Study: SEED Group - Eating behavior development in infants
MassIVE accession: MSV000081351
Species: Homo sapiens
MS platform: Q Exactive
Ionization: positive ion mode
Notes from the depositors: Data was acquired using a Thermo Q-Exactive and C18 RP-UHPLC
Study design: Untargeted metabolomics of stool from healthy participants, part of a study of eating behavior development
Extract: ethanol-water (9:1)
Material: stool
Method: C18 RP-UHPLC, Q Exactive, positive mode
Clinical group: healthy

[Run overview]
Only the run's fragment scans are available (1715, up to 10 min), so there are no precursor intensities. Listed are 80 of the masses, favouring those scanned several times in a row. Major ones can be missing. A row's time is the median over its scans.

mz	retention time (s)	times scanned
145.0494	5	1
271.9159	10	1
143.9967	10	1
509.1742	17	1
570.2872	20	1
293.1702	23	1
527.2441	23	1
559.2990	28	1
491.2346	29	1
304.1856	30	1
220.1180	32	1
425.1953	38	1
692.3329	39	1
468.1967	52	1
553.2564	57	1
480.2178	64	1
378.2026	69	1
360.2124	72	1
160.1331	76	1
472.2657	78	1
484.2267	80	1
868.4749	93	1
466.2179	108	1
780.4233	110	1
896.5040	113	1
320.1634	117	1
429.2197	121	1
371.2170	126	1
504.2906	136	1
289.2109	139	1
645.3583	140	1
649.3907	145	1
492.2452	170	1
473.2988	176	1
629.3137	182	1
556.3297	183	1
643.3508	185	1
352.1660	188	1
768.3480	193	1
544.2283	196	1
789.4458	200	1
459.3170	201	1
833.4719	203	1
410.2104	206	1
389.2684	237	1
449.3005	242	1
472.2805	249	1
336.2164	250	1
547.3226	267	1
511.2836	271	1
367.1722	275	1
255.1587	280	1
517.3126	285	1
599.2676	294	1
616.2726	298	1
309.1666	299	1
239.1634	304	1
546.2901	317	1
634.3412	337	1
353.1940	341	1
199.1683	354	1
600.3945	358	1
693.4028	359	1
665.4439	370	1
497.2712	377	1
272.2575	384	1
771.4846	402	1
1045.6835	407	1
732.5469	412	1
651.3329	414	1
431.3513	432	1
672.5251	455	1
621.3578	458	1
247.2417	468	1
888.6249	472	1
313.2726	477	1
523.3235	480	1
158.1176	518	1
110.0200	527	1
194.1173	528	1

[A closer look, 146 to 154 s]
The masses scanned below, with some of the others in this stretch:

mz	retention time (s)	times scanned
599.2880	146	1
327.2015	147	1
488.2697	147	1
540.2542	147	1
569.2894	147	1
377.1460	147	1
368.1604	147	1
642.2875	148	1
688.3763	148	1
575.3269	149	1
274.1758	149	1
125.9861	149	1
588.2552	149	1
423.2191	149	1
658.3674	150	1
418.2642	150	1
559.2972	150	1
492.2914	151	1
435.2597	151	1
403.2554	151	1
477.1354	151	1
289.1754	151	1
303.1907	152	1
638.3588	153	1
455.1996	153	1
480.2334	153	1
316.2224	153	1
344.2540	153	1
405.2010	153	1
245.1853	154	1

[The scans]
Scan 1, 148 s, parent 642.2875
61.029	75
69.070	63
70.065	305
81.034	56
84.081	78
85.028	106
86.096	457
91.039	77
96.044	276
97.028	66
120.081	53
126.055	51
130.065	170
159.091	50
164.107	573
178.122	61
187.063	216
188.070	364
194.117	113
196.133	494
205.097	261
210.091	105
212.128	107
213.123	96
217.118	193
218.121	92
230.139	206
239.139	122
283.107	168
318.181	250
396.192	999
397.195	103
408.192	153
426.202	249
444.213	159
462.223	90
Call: Mass differences fit C12H20O10 to 318.181. Fragments with one fitting formula: 164.107 C10H14NO+, 159.091 C10H11N2+, 130.065 C9H8N+, 120.081 C8H10N+, 97.028 C5H5O2+, 96.044 C5H6NO+, 91.039 C3H7O3+, 86.096 C5H12N+, 85.028 C4H5O2+, 84.081 C5H10N+, 81.034 C5H5O+, 70.065 C4H8N+, 69.070 C5H9+, 61.029 C2H5O2+. Possible markers: 130.065 (indole methylene), 86.096 (leucine or isoleucine immonium), 70.065 (proline immonium).

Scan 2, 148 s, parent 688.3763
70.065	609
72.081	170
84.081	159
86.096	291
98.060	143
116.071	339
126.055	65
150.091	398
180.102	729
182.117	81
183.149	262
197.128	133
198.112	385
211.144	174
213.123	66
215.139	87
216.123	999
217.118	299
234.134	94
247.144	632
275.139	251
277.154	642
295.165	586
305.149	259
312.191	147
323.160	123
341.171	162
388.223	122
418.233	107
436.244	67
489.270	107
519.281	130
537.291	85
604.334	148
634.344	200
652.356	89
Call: Mass differences fit 3 H2O to 634.344. Fragments with one fitting formula: 150.091 C9H12NO+, 116.071 C5H10NO2+, 98.060 C5H8NO+, 86.096 C5H12N+, 84.081 C5H10N+, 72.081 C4H10N+, 70.065 C4H8N+. Possible markers: 86.096 (leucine or isoleucine immonium), 84.081 (lysine or pipecolate immonium), 70.065 (proline immonium).

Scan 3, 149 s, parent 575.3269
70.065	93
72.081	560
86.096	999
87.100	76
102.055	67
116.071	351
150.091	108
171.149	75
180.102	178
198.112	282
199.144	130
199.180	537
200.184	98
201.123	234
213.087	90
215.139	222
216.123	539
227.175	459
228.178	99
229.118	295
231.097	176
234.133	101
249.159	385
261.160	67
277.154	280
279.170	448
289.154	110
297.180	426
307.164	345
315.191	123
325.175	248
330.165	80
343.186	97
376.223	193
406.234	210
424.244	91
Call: Tentative composition C27H43N8O6+. The call may need more than this one scan.
Assigned peaks:
  70.065 = C4H8N+
  72.081 = C4H10N+
  86.096 = C5H12N+
  102.055 = C4H8NO2+
  116.071 = C5H10NO2+
  150.091 = C9H12NO+
  171.149 = C9H19N2O+
  180.102 = C10H14NO2+
  198.112 = C10H16NO3+
  199.144 = C10H19N2O2+
  199.180 = C11H23N2O+
  201.123 = C9H17N2O3+
  213.087 = C9H13N2O4+
  215.139 = C10H19N2O3+
  216.123 = C10H18NO4+
  227.175 = C12H23N2O2+
  229.118 = C10H17N2O4+
  231.097 = C9H15N2O5+
  234.133 = C10H20NO5+
  249.159 = C14H21N2O2+
  261.160 = C15H21N2O2+
  277.154 = C15H21N2O3+
  279.170 = C15H23N2O3+
  289.154 = C16H21N2O3+
  297.180 = C15H25N2O4+
  307.164 = C16H23N2O4+
  315.191 = C15H27N2O5+
  325.175 = C16H25N2O5+
  330.165 = C14H24N3O6+
  376.223 = C20H30N3O4+ loss of C7H13N5O2
  406.234 = C21H32N3O5+ loss of C6H11N5O

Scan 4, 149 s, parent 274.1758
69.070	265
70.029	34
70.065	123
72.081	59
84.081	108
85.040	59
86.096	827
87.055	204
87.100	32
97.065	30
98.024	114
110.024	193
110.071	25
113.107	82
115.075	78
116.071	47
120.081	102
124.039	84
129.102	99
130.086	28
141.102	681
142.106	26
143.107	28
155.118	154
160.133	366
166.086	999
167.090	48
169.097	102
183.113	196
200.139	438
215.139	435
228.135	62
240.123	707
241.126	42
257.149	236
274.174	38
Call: Ion C12H24N3O4+, likely [M+H]+ of C12H23N3O4; structure open. Class: Carboxylic acids and derivatives.
Structure candidates for C12H23N3O4 [M+H]+, most likely first:
  CCOC(=O)C(NC(=O)C(N)CC(N)=O)C(C)CC (in silico), p=15%
  CCOC(=O)C(CC(C)C)NC(=O)C(N)CC(N)=O, p=8%
  not listed, p=77%
Assigned peaks:
  69.070 = C5H9+
  70.065 = C4H8N+
  72.081 = C4H10N+
  84.081 = C5H10N+ loss of C7H14N2O4
  85.040 = C3H5N2O+ loss of C9H19NO3
  86.096 = C5H12N+ loss of C7H12N2O4
  87.055 = C3H7N2O+ loss of C9H17NO3
  98.024 = C4H4NO2+ loss of C8H20N2O2
  110.024 = C5H4NO2+
  113.107 = C6H13N2+ loss of C6H11NO4
  115.075 = C6H11O2+ loss of C6H13N3O2
  116.071 = C5H10NO2+ loss of C7H14N2O2
  120.081 = C8H10N+
  124.039 = C6H6NO2+
  129.102 = C6H13N2O+ loss of C6H11NO3
  141.102 = C7H13N2O+ loss of C5H11NO3
  155.118 = C8H15N2O+ loss of C4H9NO3
  160.133 = C8H18NO2+ loss of C4H6N2O2
  166.086 = C9H12NO2+
  169.097 = C8H13N2O2+ loss of C4H11NO2
  183.113 = C9H15N2O2+ loss of C3H9NO2
  200.139 = C9H18N3O2+ loss of C3H6O2
  215.139 = C10H19N2O3+ loss of C2H5NO
  228.135 = C10H18N3O3+ loss of C2H6O
  257.149 = C12H21N2O4+ loss of NH3
  274.174 = C12H24N3O4+ precursor

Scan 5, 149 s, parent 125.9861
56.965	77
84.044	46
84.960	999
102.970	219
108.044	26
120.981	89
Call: Probably not a sample metabolite as such: calcium adduct ion, CaC3H4NO2+.

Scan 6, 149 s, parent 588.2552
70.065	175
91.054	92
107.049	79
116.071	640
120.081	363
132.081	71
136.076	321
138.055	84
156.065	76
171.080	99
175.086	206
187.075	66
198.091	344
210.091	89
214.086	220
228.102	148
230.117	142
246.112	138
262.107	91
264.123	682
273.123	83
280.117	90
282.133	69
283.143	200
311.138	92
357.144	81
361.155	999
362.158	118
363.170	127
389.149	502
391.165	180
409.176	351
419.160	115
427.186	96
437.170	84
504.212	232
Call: Ion C29H38N3O10+, likely [M+H]+ of C29H37N3O10; structure open. Class: Carboxylic acids and derivatives.
Structure candidates for C29H37N3O10 [M+H]+, most likely first:
  O=C(NC(Cc1ccc(O)cc1)C(=O)N1CCCC1C(=O)O)C(Cc1ccccc1)NCC(=O)C(O)C(O)C(O)CO (in silico), p=11%
  not listed, p=89%
Assigned peaks:
  70.065 = C4H8N+
  91.054 = C7H7+
  107.049 = C7H7O+
  116.071 = C5H10NO2+
  120.081 = C8H10N+
  132.081 = C9H10N+
  136.076 = C8H10NO+
  138.055 = C7H8NO2+
  156.065 = C7H10NO3+
  171.080 = C12H11O+
  175.086 = C10H11N2O+
  187.075 = C12H11O2+
  198.091 = C13H12NO+
  210.091 = C14H12NO+
  214.086 = C13H12NO2+
  228.102 = C14H14NO2+
  230.117 = C14H16NO2+
  246.112 = C14H16NO3+
  262.107 = C14H16NO4+
  264.123 = C14H18NO4+
  273.123 = C15H17N2O3+
  280.117 = C14H18NO5+
  282.133 = C14H20NO5+
  283.143 = C17H19N2O2+
  311.138 = C18H19N2O3+
  357.144 = C19H21N2O5+
  361.155 = C22H21N2O3+
  363.170 = C22H23N2O3+
  391.165 = C23H23N2O4+ loss of C6H15NO6
  409.176 = C23H25N2O5+ loss of C6H13NO5
  427.186 = C23H27N2O6+ loss of C6H11NO4
  437.170 = C24H25N2O6+ loss of C5H13NO4
  504.212 = C28H30N3O6+

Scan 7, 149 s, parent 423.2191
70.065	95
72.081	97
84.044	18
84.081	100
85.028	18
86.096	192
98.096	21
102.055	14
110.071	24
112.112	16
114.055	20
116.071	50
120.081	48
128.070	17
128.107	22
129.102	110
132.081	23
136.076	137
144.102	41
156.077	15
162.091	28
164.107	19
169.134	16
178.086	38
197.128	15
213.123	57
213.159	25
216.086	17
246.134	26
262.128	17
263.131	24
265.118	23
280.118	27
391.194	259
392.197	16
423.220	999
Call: Tentative formulas, best first: C15H31N6O8+ 0.13. Mass differences fit CH4O to 391.194. Fragments with one fitting formula: 169.134 C9H17N2O+, 164.107 C10H14NO+, 156.077 C6H10N3O2+, 144.102 C7H14NO2+, 136.076 C8H10NO+, 132.081 C9H10N+, 129.102 C6H13N2O+, 128.107 C7H14NO+, 120.081 C8H10N+, 116.071 C5H10NO2+, 114.055 C5H8NO2+, 112.112 C7H14N+, 110.071 C5H8N3+, 102.055 C4H8NO2+, 98.096 C6H12N+, 86.096 C5H12N+, 85.028 C4H5O2+, 84.081 C5H10N+, 84.044 C4H6NO+, 72.081 C4H10N+, 70.065 C4H8N+. Possible markers: 136.076 (tyrosine immonium), 120.081 (phenylalanine immonium), 86.096 (leucine or isoleucine immonium).

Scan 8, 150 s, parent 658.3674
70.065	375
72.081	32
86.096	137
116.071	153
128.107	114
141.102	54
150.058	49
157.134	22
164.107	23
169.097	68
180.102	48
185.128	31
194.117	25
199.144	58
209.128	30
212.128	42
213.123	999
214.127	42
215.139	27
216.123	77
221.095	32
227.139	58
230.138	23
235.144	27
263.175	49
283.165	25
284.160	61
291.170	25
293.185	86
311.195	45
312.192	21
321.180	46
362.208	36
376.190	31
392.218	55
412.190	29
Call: Fragments with one fitting formula: 169.097 C8H13N2O2+, 116.071 C5H10NO2+, 86.096 C5H12N+, 70.065 C4H8N+. Possible markers: 70.065 (proline immonium).

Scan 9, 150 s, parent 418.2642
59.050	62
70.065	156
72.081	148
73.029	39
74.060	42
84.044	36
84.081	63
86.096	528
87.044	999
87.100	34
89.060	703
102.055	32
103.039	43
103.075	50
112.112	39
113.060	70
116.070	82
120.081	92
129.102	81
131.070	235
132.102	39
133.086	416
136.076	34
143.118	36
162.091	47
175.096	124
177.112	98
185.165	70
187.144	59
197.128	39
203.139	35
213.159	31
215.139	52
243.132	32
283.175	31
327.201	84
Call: Tentative composition C17H40NO10+.
Assigned peaks:
  59.050 = C3H7O+
  87.044 = C4H7O2+
  89.060 = C4H9O2+
  103.039 = C4H7O3+
  103.075 = C5H11O2+
  113.060 = C6H9O2+
  131.070 = C6H11O3+
  133.086 = C6H13O3+
  162.091 = C10H12NO+
  175.096 = C8H15O4+
  177.112 = C8H17O4+
  327.201 = C14H31O8+ loss of C3H9NO2

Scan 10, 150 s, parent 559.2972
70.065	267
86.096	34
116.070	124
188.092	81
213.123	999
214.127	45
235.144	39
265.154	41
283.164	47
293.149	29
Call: Tentative formulas, best first: C25H43N4O10+ 0.17. Fragments with one fitting formula: 116.070 C5H10NO2+, 70.065 C4H8N+. Possible markers: 70.065 (proline immonium).

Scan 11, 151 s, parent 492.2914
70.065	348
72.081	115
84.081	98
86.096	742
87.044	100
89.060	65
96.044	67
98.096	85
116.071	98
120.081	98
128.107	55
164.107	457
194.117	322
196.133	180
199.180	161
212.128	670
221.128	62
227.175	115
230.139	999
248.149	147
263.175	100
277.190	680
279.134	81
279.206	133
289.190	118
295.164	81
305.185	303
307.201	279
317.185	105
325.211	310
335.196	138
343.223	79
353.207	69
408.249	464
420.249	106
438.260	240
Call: Ion C22H42N3O9+, likely [M+H]+ of C22H41N3O9; structure open. This scan alone may not settle the call.
Assigned peaks:
  70.065 = C4H8N+
  72.081 = C4H10N+
  84.081 = C5H10N+
  86.096 = C5H12N+
  87.044 = C4H7O2+
  89.060 = C4H9O2+
  96.044 = C5H6NO+
  98.096 = C6H12N+
  116.071 = C5H10NO2+
  120.081 = C8H10N+
  128.107 = C7H14NO+
  164.107 = C10H14NO+
  194.117 = C11H16NO2+
  196.133 = C11H18NO2+
  199.180 = C11H23N2O+
  212.128 = C11H18NO3+
  221.128 = C12H17N2O2+
  227.175 = C12H23N2O2+
  230.139 = C11H20NO4+
  248.149 = C11H22NO5+
  263.175 = C15H23N2O2+
  279.206 = C16H27N2O2+
  325.211 = C17H29N2O4+ loss of C5H13NO5
  343.223 = C17H31N2O5+ loss of C5H11NO4
  408.249 = C21H34N3O5+
  420.249 = C22H34N3O5+
  438.260 = C22H36N3O6+ loss of 3 H2O

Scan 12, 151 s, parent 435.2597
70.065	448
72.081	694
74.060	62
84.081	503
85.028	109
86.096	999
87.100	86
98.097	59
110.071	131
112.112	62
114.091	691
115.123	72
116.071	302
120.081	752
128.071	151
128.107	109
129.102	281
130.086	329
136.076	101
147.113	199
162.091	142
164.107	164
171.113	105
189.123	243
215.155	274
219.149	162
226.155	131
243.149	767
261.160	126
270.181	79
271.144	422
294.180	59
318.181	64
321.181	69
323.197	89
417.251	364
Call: Ion C22H35N4O5+, likely [M+H]+ of C22H34N4O5; structure open.
Assigned peaks:
  70.065 = C4H8N+
  72.081 = C4H10N+
  74.060 = C3H8NO+
  84.081 = C5H10N+
  85.028 = C4H5O2+
  86.096 = C5H12N+
  98.097 = C6H12N+
  110.071 = C5H8N3+
  112.112 = C7H14N+
  114.091 = C6H12NO+
  115.123 = C6H15N2+
  116.071 = C5H10NO2+
  120.081 = C8H10N+
  128.071 = C6H10NO2+
  128.107 = C7H14NO+
  129.102 = C6H13N2O+
  130.086 = C6H12NO2+
  136.076 = C8H10NO+
  147.113 = C6H15N2O2+
  162.091 = C10H12NO+
  164.107 = C10H14NO+
  171.113 = C8H15N2O2+
  189.123 = C8H17N2O3+
  219.149 = C13H19N2O+
  226.155 = C11H20N3O2+
  243.149 = C15H19N2O+ loss of C7H16N2O4
  261.160 = C15H21N2O2+ loss of C7H14N2O3
  270.181 = C13H24N3O3+ loss of C9H11NO2
  271.144 = C16H19N2O2+ loss of C6H16N2O3
  294.180 = C15H24N3O3+ loss of C7H11NO2
  318.181 = C17H24N3O3+ loss of C5H11NO2
  321.181 = C17H25N2O4+ loss of C5H10N2O
  323.197 = C17H27N2O4+ loss of C5H8N2O
  417.251 = C22H33N4O4+ loss of H2O

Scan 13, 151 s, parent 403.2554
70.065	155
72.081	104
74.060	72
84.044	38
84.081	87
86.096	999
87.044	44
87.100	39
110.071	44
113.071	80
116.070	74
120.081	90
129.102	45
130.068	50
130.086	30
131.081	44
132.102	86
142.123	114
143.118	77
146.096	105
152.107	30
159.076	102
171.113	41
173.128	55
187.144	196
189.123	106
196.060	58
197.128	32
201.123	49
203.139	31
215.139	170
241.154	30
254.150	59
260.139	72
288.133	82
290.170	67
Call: Ion C18H35N4O6+, likely [M+H]+ of C18H34N4O6; structure open. Class: Polypeptides.
Assigned peaks:
  70.065 = C4H8N+
  72.081 = C4H10N+
  74.060 = C3H8NO+
  84.081 = C5H10N+
  86.096 = C5H12N+
  87.044 = C4H7O2+
  110.071 = C5H8N3+
  113.071 = C5H9N2O+
  116.070 = C5H10NO2+
  120.081 = C8H10N+
  129.102 = C6H13N2O+
  131.081 = C5H11N2O2+
  132.102 = C6H14NO2+
  142.123 = C8H16NO+
  143.118 = C7H15N2O+
  146.096 = C10H12N+
  159.076 = C6H11N2O3+
  171.113 = C8H15N2O2+
  173.128 = C8H17N2O2+
  187.144 = C9H19N2O2+
  189.123 = C8H17N2O3+
  196.060 = C9H10NO4+
  201.123 = C9H17N2O3+
  215.139 = C10H19N2O3+ loss of C8H16N2O3
  254.150 = C12H20N3O3+ loss of C6H15NO3
  290.170 = C12H24N3O5+ loss of C6H11NO

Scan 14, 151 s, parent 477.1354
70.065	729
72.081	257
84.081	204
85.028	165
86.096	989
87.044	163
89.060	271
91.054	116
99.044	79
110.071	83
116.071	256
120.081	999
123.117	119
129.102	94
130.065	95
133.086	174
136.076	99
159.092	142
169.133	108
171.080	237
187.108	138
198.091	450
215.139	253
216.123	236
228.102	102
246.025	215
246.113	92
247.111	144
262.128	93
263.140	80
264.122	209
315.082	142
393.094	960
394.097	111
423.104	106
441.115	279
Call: Tentative formulas, best first: C18H25N2O13+ 0.46; C19H29N2O8S2+ 0.13. Mass differences fit 2 H2O to 441.115, 3 H2O to 423.104, C6H10O5 to 315.082. Fragments with one fitting formula: 159.092 C10H11N2+, 136.076 C8H10NO+, 133.086 C6H13O3+, 130.065 C9H8N+, 123.117 C9H15+, 120.081 C8H10N+, 116.071 C5H10NO2+, 110.071 C5H8N3+, 99.044 C5H7O2+, 91.054 C7H7+, 89.060 C4H9O2+, 87.044 C4H7O2+, 86.096 C5H12N+, 85.028 C4H5O2+, 84.081 C5H10N+, 72.081 C4H10N+, 70.065 C4H8N+. Possible markers: 133.086 (polyethylene glycol unit), 120.081 (phenylalanine immonium), 89.060 (polyethylene glycol unit).

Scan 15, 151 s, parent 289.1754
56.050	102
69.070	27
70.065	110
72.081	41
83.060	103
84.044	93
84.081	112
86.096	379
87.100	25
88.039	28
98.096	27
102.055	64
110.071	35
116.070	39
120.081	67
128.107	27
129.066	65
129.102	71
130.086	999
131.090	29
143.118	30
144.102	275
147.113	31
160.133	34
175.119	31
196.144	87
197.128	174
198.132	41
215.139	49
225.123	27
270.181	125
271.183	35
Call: Ion C13H25N2O5+, likely [M+H]+ of C13H24N2O5; structure open. Class: Carboxylic acids and derivatives.
Assigned peaks:
  56.050 = C3H6N+
  70.065 = C4H8N+
  72.081 = C4H10N+
  83.060 = C4H7N2+
  84.044 = C4H6NO+
  84.081 = C5H10N+
  86.096 = C5H12N+
  102.055 = C4H8NO2+ loss of C9H17NO3
  120.081 = C8H10N+
  129.066 = C5H9N2O2+ loss of C8H16O3
  129.102 = C6H13N2O+ loss of C7H12O4
  130.086 = C6H12NO2+ loss of C7H13NO3
  144.102 = C7H14NO2+ loss of C6H11NO3
  197.128 = C10H17N2O2+ loss of C3H8O3
  215.139 = C10H19N2O3+ loss of C3H6O2

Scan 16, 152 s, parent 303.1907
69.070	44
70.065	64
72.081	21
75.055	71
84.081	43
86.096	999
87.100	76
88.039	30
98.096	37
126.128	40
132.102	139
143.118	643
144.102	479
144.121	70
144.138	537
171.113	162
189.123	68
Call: Ion C14H27N2O5+, likely [M+H]+ of C14H26N2O5; structure open. Class: Carboxylic acids and derivatives.
Assigned peaks:
  69.070 = C5H9+
  70.065 = C4H8N+
  75.055 = C2H7N2O+
  84.081 = C5H10N+
  86.096 = C5H12N+
  132.102 = C6H14NO2+ loss of C8H13NO3
  143.118 = C7H15N2O+ loss of C7H12O4
  144.102 = C7H14NO2+ loss of C7H13NO3
  144.138 = C8H18NO+ loss of C6H9NO4
  171.113 = C8H15N2O2+ loss of C6H12O3
  189.123 = C8H17N2O3+ loss of C6H10O2

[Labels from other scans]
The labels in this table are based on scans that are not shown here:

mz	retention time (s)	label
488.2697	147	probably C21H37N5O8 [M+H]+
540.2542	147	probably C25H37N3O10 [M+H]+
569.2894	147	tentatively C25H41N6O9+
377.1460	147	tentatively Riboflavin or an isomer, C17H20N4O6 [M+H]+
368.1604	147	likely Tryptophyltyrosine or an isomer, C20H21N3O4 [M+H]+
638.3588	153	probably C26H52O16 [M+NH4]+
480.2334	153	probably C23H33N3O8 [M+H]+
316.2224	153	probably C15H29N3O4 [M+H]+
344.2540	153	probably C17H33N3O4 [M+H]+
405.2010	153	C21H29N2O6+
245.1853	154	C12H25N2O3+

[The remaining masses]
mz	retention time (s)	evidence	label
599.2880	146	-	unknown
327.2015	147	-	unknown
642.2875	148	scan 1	unknown
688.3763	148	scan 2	unknown
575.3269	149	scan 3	tentatively C27H43N8O6+
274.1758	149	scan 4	probably C12H23N3O4 [M+H]+
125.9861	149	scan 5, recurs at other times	probably a calcium adduct ion (perhaps background, or a peak's tail)
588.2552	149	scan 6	probably C29H37N3O10 [M+H]+
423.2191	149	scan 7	unknown
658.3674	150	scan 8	unknown
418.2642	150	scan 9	tentatively C17H40NO10+
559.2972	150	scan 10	unknown
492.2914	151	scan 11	probably C22H41N3O9 [M+H]+
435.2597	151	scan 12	probably C22H34N4O5 [M+H]+
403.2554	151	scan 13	probably C18H34N4O6 [M+H]+
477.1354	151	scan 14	unknown
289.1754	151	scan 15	probably C13H24N2O5 [M+H]+
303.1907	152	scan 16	probably C14H26N2O5 [M+H]+
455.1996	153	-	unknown